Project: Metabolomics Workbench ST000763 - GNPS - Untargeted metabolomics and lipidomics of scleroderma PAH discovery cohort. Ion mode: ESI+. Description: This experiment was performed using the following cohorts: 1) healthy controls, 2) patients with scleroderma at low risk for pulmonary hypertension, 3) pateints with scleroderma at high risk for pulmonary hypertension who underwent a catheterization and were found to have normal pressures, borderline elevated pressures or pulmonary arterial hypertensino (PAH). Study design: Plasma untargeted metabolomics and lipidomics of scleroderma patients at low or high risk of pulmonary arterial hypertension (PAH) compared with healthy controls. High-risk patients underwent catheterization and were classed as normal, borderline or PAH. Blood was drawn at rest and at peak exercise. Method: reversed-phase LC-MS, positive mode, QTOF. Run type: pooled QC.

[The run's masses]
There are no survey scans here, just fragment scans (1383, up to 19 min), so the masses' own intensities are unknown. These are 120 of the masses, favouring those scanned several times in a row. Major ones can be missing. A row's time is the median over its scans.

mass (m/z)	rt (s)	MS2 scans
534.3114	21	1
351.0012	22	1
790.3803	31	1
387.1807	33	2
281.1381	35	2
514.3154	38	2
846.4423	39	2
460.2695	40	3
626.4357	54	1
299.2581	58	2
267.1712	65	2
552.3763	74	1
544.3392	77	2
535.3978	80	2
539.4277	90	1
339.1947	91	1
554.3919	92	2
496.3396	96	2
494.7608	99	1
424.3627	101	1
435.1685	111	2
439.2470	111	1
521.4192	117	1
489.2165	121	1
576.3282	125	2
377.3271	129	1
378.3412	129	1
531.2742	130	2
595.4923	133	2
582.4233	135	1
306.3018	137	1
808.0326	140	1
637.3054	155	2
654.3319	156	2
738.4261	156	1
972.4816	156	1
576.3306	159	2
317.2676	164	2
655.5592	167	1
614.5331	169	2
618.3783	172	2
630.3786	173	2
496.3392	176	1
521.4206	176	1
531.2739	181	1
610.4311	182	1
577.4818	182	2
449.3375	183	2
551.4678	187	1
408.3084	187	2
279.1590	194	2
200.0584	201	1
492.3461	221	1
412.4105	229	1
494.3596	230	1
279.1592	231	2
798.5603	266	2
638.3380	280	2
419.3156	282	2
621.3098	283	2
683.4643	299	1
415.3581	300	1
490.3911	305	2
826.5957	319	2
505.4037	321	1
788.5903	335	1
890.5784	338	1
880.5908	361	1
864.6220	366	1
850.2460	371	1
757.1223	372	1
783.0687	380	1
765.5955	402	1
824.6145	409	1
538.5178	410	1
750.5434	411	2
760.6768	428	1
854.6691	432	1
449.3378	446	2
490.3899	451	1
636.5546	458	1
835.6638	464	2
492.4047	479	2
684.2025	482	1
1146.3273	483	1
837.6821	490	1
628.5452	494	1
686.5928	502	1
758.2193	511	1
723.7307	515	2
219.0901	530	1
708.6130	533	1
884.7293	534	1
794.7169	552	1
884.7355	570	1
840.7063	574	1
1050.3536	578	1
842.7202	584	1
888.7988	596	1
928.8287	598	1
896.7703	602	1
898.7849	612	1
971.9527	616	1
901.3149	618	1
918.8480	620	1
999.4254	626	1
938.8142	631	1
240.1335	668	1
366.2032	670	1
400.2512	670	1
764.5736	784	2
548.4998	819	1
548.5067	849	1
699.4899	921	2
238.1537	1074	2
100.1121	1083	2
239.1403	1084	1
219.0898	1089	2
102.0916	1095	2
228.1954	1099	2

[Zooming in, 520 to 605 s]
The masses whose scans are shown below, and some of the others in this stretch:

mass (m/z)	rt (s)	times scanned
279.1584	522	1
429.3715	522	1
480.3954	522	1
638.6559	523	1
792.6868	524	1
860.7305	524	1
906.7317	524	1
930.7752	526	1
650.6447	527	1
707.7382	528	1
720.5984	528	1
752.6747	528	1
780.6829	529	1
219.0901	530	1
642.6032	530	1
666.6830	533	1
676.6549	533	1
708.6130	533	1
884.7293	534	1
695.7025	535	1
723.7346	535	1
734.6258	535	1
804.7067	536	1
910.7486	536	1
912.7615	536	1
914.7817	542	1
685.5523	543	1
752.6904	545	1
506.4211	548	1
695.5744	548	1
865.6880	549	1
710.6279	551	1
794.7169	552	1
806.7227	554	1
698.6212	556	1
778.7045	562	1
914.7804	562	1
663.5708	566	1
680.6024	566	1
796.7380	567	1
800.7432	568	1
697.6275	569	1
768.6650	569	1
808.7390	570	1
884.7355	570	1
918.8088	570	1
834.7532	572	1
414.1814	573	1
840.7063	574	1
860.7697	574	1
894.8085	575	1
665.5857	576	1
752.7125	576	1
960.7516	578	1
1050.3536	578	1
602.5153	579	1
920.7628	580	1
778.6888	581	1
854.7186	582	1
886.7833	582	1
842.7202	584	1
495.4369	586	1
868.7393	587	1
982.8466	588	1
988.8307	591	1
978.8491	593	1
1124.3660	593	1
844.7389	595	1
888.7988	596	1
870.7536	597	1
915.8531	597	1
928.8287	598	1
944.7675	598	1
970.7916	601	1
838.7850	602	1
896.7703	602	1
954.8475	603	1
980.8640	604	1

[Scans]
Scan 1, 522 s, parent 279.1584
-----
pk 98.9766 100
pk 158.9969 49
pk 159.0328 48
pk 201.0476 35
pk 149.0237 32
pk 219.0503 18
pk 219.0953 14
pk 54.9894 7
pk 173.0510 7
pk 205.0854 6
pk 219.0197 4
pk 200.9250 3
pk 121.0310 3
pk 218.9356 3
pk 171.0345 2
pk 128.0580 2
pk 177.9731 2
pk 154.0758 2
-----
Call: Probably not a sample metabolite as such: calcium adduct ion, CaC10H27N2O4+.

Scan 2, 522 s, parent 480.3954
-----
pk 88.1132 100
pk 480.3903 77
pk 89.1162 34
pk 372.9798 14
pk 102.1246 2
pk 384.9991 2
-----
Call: Tentative composition C29H52NO4+. What was isolated is the M+2 isotope of that ion.

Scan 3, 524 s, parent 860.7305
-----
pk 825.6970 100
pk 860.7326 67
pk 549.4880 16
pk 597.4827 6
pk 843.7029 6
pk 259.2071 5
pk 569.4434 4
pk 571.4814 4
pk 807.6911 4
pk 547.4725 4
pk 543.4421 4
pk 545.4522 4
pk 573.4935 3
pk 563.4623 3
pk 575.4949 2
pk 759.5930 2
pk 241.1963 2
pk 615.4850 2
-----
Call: C53H98NO7+; most likely C53H94O7 as [M+NH4]+. No structure assigned. Class: Glycerolipids.
Assigned peaks: 860.7326: C53H98NO7+ (precursor); 825.6970: C53H93O6+ (loss of H2O + NH3); 807.6911: C53H91O5+ (loss of 2 H2O + NH3); 569.4434: C33H61O7+; 549.4880: C35H65O4+; 547.4725: C35H63O4+; 259.2071: C18H27O+

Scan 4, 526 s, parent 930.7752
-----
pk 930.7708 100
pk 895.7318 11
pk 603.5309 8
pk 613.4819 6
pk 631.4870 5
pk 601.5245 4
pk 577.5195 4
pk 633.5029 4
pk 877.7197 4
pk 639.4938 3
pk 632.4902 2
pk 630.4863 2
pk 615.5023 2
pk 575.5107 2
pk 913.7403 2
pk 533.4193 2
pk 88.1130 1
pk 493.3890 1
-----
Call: Composition C57H104NO8+; not identified further.

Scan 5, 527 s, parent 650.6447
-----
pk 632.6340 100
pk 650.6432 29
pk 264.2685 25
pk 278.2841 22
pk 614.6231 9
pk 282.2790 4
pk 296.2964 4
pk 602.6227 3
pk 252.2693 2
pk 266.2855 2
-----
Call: A weak lead: Cer 42:1;O2, C42H83NO3, [M+H]+.
Assigned peaks: 650.6432: C42H84NO3+ (precursor); 632.6340: C42H82NO2+ (loss of H2O); 614.6231: C42H80NO+ (loss of 2 H2O); 278.2841: C19H36N+; 264.2685: C18H34N+

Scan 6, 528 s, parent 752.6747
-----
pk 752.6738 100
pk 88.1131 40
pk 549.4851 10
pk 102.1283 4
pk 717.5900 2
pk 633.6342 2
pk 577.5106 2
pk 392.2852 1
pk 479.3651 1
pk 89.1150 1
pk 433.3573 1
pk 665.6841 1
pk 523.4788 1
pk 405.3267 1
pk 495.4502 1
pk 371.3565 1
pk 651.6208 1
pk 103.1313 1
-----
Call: Tentative composition C46H90NO6+.
Assigned peaks: 752.6738: C46H90NO6+ (precursor); 549.4851: C35H65O4+

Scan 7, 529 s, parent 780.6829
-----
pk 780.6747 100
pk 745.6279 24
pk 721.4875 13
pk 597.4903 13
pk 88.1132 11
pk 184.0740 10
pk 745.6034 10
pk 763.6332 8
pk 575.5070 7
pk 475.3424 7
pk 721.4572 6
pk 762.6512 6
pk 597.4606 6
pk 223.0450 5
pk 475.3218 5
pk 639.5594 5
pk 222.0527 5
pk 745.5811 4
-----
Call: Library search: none. No confident formula. By mass alone: 88.1132 C5H14N+.

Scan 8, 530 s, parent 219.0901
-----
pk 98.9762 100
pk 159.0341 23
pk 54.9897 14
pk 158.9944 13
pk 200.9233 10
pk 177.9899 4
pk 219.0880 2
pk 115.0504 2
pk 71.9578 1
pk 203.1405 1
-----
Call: Likely metal adduct ion.

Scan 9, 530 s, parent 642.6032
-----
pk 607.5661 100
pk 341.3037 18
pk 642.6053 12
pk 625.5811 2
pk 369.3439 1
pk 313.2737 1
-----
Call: Tentative composition C39H80NO5+.
Assigned peaks: 642.6053: C39H80NO5+ (precursor); 607.5661: C39H75O4+ (loss of H2O + NH3); 341.3037: C21H41O3+

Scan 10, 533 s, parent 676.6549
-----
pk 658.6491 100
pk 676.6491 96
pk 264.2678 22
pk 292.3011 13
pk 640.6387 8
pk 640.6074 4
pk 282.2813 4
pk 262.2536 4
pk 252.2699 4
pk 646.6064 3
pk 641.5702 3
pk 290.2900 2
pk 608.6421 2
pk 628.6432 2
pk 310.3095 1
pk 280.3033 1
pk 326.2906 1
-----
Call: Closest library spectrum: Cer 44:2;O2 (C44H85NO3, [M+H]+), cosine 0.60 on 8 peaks; too weak to name it. No confident formula.

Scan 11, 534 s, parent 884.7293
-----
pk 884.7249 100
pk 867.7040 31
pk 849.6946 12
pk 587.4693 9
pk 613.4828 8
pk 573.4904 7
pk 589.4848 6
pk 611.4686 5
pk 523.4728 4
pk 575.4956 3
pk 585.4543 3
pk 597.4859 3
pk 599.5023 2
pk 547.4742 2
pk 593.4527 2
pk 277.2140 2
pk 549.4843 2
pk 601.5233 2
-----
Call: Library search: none. No confident formula. Precursor loses NH3 to 867.7040, H2O + NH3 to 849.6946.

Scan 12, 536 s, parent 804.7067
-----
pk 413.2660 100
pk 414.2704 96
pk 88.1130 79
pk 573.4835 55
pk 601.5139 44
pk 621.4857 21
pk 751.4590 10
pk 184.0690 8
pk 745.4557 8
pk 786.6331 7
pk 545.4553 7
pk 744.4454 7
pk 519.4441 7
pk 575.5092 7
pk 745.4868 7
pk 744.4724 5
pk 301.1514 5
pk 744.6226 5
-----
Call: Tentative composition C50H94NO6+.

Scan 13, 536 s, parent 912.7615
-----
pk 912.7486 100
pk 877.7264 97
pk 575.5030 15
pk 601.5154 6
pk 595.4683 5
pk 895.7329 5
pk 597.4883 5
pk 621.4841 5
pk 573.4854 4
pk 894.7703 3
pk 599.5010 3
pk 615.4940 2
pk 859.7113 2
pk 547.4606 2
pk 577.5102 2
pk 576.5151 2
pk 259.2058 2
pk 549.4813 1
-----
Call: Tentative composition C57H100NO7+. What was isolated is the M+2 isotope of that ion.

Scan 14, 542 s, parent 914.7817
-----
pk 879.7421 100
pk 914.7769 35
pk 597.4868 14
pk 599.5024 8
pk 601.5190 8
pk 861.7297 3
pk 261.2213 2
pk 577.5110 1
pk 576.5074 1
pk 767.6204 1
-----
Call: Tentative composition C57H104NO7+.
Assigned peaks: 914.7769: C57H104NO7+ (precursor); 879.7421: C57H99O6+ (loss of H2O + NH3); 601.5190: C39H69O4+; 599.5024: C39H67O4+; 597.4868: C39H65O4+

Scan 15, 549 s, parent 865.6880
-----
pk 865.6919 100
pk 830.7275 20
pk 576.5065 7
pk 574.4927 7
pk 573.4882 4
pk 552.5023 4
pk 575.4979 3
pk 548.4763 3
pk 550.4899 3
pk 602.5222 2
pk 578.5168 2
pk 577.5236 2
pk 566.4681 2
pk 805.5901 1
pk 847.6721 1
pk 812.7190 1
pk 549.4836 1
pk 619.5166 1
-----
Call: Composition C53H94NaO7+; not identified further. This ion alone may not settle the call.

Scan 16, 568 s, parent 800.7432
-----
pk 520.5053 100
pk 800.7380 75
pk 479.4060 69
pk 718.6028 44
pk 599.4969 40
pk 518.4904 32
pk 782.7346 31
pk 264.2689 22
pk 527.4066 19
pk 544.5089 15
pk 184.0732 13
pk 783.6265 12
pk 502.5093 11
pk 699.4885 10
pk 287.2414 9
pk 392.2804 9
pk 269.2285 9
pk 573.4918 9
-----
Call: Tentative composition C52H98NO4+. This scan alone may not settle the call.

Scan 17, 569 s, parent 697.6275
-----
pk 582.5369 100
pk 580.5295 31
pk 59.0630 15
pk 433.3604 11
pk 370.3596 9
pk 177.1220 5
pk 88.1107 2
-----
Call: Tentative composition C45H81N2O3+. This ion alone may not settle the call.
Assigned peaks: 582.5369: C40H70O2+•

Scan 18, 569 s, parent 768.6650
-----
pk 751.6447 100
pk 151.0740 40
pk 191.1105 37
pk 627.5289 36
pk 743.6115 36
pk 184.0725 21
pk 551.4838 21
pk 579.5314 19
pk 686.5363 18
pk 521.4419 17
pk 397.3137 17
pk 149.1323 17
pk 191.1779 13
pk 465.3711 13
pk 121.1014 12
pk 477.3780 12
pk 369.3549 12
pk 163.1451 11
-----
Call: Tentative composition C53H86NO2+. This scan alone may not settle the call.

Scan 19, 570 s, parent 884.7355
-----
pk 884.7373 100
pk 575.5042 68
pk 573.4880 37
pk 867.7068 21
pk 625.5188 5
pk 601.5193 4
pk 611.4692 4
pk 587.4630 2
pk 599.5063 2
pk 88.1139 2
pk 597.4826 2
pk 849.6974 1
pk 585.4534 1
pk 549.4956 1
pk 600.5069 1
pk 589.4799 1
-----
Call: Tentative composition C55H98NO7+.
Assigned peaks: 884.7373: C55H98NO7+ (precursor); 867.7068: C55H95O7+ (loss of NH3); 625.5188: C41H69O4+; 611.4692: C39H63O5+; 601.5193: C39H69O4+; 575.5042: C37H67O4+; 573.4880: C37H65O4+

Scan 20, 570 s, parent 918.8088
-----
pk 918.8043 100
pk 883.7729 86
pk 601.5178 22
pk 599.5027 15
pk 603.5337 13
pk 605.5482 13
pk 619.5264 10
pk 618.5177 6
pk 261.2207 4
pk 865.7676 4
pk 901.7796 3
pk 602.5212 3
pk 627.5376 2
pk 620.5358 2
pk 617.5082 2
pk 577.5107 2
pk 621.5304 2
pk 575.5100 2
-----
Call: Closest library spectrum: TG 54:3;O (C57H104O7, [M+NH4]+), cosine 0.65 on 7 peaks; too weak to name it. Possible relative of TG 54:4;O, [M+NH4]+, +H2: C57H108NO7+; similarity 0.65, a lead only. No confident formula. Precursor loses H2O + NH3 to 883.7729.

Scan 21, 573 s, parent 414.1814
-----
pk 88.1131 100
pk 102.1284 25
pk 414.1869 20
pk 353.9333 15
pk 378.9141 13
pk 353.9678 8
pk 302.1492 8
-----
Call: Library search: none. Tentative formulas, best first: C25H24N3O3+ 0.15. By mass alone: 102.1284 C6H16N+, 88.1131 C5H14N+.

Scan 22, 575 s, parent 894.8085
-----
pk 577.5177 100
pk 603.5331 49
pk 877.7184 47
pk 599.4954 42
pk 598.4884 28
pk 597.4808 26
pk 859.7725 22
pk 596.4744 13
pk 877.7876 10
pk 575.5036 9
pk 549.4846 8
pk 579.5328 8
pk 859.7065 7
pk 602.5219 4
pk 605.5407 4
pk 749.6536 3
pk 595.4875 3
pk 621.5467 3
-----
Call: Composition C55H108NO7+; not identified further. This scan alone may not settle the call.

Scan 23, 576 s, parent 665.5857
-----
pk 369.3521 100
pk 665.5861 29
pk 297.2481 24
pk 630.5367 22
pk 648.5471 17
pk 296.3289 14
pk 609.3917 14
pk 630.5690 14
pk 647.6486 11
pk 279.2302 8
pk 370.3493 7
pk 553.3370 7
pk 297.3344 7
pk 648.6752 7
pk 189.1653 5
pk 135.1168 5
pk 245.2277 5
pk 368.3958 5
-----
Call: Likely the lipid CE 18:2;O (C45H76O3, [M+H]+).

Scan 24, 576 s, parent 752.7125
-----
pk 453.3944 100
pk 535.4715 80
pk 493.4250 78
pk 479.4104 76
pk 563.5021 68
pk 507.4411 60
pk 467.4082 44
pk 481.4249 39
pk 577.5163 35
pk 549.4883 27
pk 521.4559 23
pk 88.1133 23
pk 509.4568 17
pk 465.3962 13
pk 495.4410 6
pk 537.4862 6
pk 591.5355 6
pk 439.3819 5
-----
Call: Tentative composition C47H94NO5+.

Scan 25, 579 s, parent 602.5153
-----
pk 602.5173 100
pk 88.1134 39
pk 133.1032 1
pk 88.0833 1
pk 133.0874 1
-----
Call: Tentative composition C38H68NO4+.

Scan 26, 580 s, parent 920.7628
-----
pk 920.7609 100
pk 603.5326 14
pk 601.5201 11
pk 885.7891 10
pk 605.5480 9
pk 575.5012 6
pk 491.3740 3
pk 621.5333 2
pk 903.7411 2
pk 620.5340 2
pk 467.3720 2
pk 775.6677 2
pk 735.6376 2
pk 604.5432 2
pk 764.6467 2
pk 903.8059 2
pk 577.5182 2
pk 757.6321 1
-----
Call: Tentative composition C59H100NO6+.

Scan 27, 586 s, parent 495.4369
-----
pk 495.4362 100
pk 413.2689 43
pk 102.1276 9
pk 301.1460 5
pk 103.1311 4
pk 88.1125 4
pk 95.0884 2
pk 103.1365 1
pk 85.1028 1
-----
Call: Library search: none. No confident formula. By mass alone: 102.1276 C6H16N+, 88.1125 C5H14N+.

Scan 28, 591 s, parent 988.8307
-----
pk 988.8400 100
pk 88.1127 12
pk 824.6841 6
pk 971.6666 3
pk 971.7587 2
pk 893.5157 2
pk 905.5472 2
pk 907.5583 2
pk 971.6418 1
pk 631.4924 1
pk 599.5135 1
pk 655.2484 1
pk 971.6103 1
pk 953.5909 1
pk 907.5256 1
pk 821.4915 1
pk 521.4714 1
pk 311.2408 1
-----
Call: Tentative composition C64H110NO6+.

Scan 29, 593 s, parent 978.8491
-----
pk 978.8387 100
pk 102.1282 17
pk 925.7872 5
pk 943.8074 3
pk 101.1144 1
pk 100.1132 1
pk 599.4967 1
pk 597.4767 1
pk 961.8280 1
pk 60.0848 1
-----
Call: Composition C63H112NO6+; not identified further. Class: Glycerolipids. This scan alone may not settle the call.
Assigned peaks: 978.8387: C63H112NO6+ (precursor); 943.8074: C63H107O5+ (loss of H2O + NH3)

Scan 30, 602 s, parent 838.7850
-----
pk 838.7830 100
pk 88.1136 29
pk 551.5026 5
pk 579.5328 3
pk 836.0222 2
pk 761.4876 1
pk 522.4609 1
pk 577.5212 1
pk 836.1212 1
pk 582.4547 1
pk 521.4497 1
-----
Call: Composition C52H104NO6+; not identified further. This scan alone may not settle the call.

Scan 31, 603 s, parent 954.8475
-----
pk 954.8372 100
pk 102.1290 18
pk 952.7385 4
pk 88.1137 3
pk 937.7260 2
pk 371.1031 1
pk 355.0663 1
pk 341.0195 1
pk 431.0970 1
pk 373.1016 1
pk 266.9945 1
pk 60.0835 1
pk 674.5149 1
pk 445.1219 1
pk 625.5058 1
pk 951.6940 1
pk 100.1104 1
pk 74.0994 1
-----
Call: Tentative composition C61H112NO6+. This scan alone may not settle the call.

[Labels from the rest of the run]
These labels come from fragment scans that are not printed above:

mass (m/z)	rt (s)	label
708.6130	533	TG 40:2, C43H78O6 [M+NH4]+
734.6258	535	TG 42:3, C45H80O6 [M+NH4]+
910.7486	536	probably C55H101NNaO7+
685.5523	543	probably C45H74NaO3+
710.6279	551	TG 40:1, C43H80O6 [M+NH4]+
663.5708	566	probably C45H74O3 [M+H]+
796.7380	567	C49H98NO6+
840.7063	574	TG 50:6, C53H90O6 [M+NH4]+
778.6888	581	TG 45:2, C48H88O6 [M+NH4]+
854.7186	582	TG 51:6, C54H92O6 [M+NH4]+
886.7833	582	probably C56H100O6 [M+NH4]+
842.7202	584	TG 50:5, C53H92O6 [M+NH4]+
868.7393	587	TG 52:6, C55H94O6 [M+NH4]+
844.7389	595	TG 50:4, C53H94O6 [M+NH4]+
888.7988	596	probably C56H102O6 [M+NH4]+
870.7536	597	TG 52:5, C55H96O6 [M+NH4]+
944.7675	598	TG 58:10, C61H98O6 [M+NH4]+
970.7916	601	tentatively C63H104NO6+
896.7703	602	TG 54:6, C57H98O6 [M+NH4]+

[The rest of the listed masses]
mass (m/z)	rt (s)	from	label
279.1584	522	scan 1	probably a calcium adduct ion
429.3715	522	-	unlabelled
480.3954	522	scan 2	perhaps an isotope peak of C29H52NO4+
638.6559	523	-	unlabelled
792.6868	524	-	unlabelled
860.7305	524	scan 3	probably C53H94O7 [M+NH4]+
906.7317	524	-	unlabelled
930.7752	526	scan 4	probably C57H104NO8+
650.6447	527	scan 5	tentatively Cer 42:1;O2, C42H83NO3 [M+H]+
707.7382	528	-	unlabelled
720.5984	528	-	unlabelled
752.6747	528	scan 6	tentatively C46H90NO6+
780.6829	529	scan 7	unlabelled
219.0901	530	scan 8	probably a metal adduct ion
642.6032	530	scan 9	tentatively C39H80NO5+
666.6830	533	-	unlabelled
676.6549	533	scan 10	unlabelled
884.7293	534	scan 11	unlabelled
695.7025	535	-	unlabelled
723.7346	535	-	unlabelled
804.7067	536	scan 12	tentatively C50H94NO6+
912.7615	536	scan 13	perhaps an isotope peak of C57H100NO7+
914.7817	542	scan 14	tentatively C57H104NO7+
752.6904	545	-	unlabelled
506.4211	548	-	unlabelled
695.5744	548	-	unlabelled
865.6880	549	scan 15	probably C53H94NaO7+
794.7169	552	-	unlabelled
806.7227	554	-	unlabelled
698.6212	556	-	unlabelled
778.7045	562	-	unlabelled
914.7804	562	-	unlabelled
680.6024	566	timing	probably [M+NH4]+ of the molecule that gives 663.5708 (C45H74O3)
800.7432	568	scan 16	tentatively C52H98NO4+
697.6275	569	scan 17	tentatively C45H81N2O3+
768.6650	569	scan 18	tentatively C53H86NO2+
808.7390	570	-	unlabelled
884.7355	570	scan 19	tentatively C55H98NO7+
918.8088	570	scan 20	unlabelled
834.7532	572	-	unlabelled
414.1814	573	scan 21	unlabelled
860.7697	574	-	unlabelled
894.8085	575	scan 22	probably C55H108NO7+
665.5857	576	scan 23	likely CE 18:2;O, C45H76O3 [M+H]+
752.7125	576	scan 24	tentatively C47H94NO5+
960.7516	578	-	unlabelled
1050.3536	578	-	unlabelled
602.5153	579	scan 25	tentatively C38H68NO4+
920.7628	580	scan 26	perhaps an isotope peak of C59H100NO6+
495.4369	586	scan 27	unlabelled
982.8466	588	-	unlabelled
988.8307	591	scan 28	tentatively C64H110NO6+
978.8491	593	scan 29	probably C63H112NO6+
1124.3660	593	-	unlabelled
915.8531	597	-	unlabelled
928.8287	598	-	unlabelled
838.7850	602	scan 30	probably C52H104NO6+
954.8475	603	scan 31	tentatively C61H112NO6+
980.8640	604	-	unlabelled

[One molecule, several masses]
- At 566 s, 2 masses probably come from one molecule, C45H74O3: 663.5708 [M+H]+ and 680.6024 [M+NH4]+.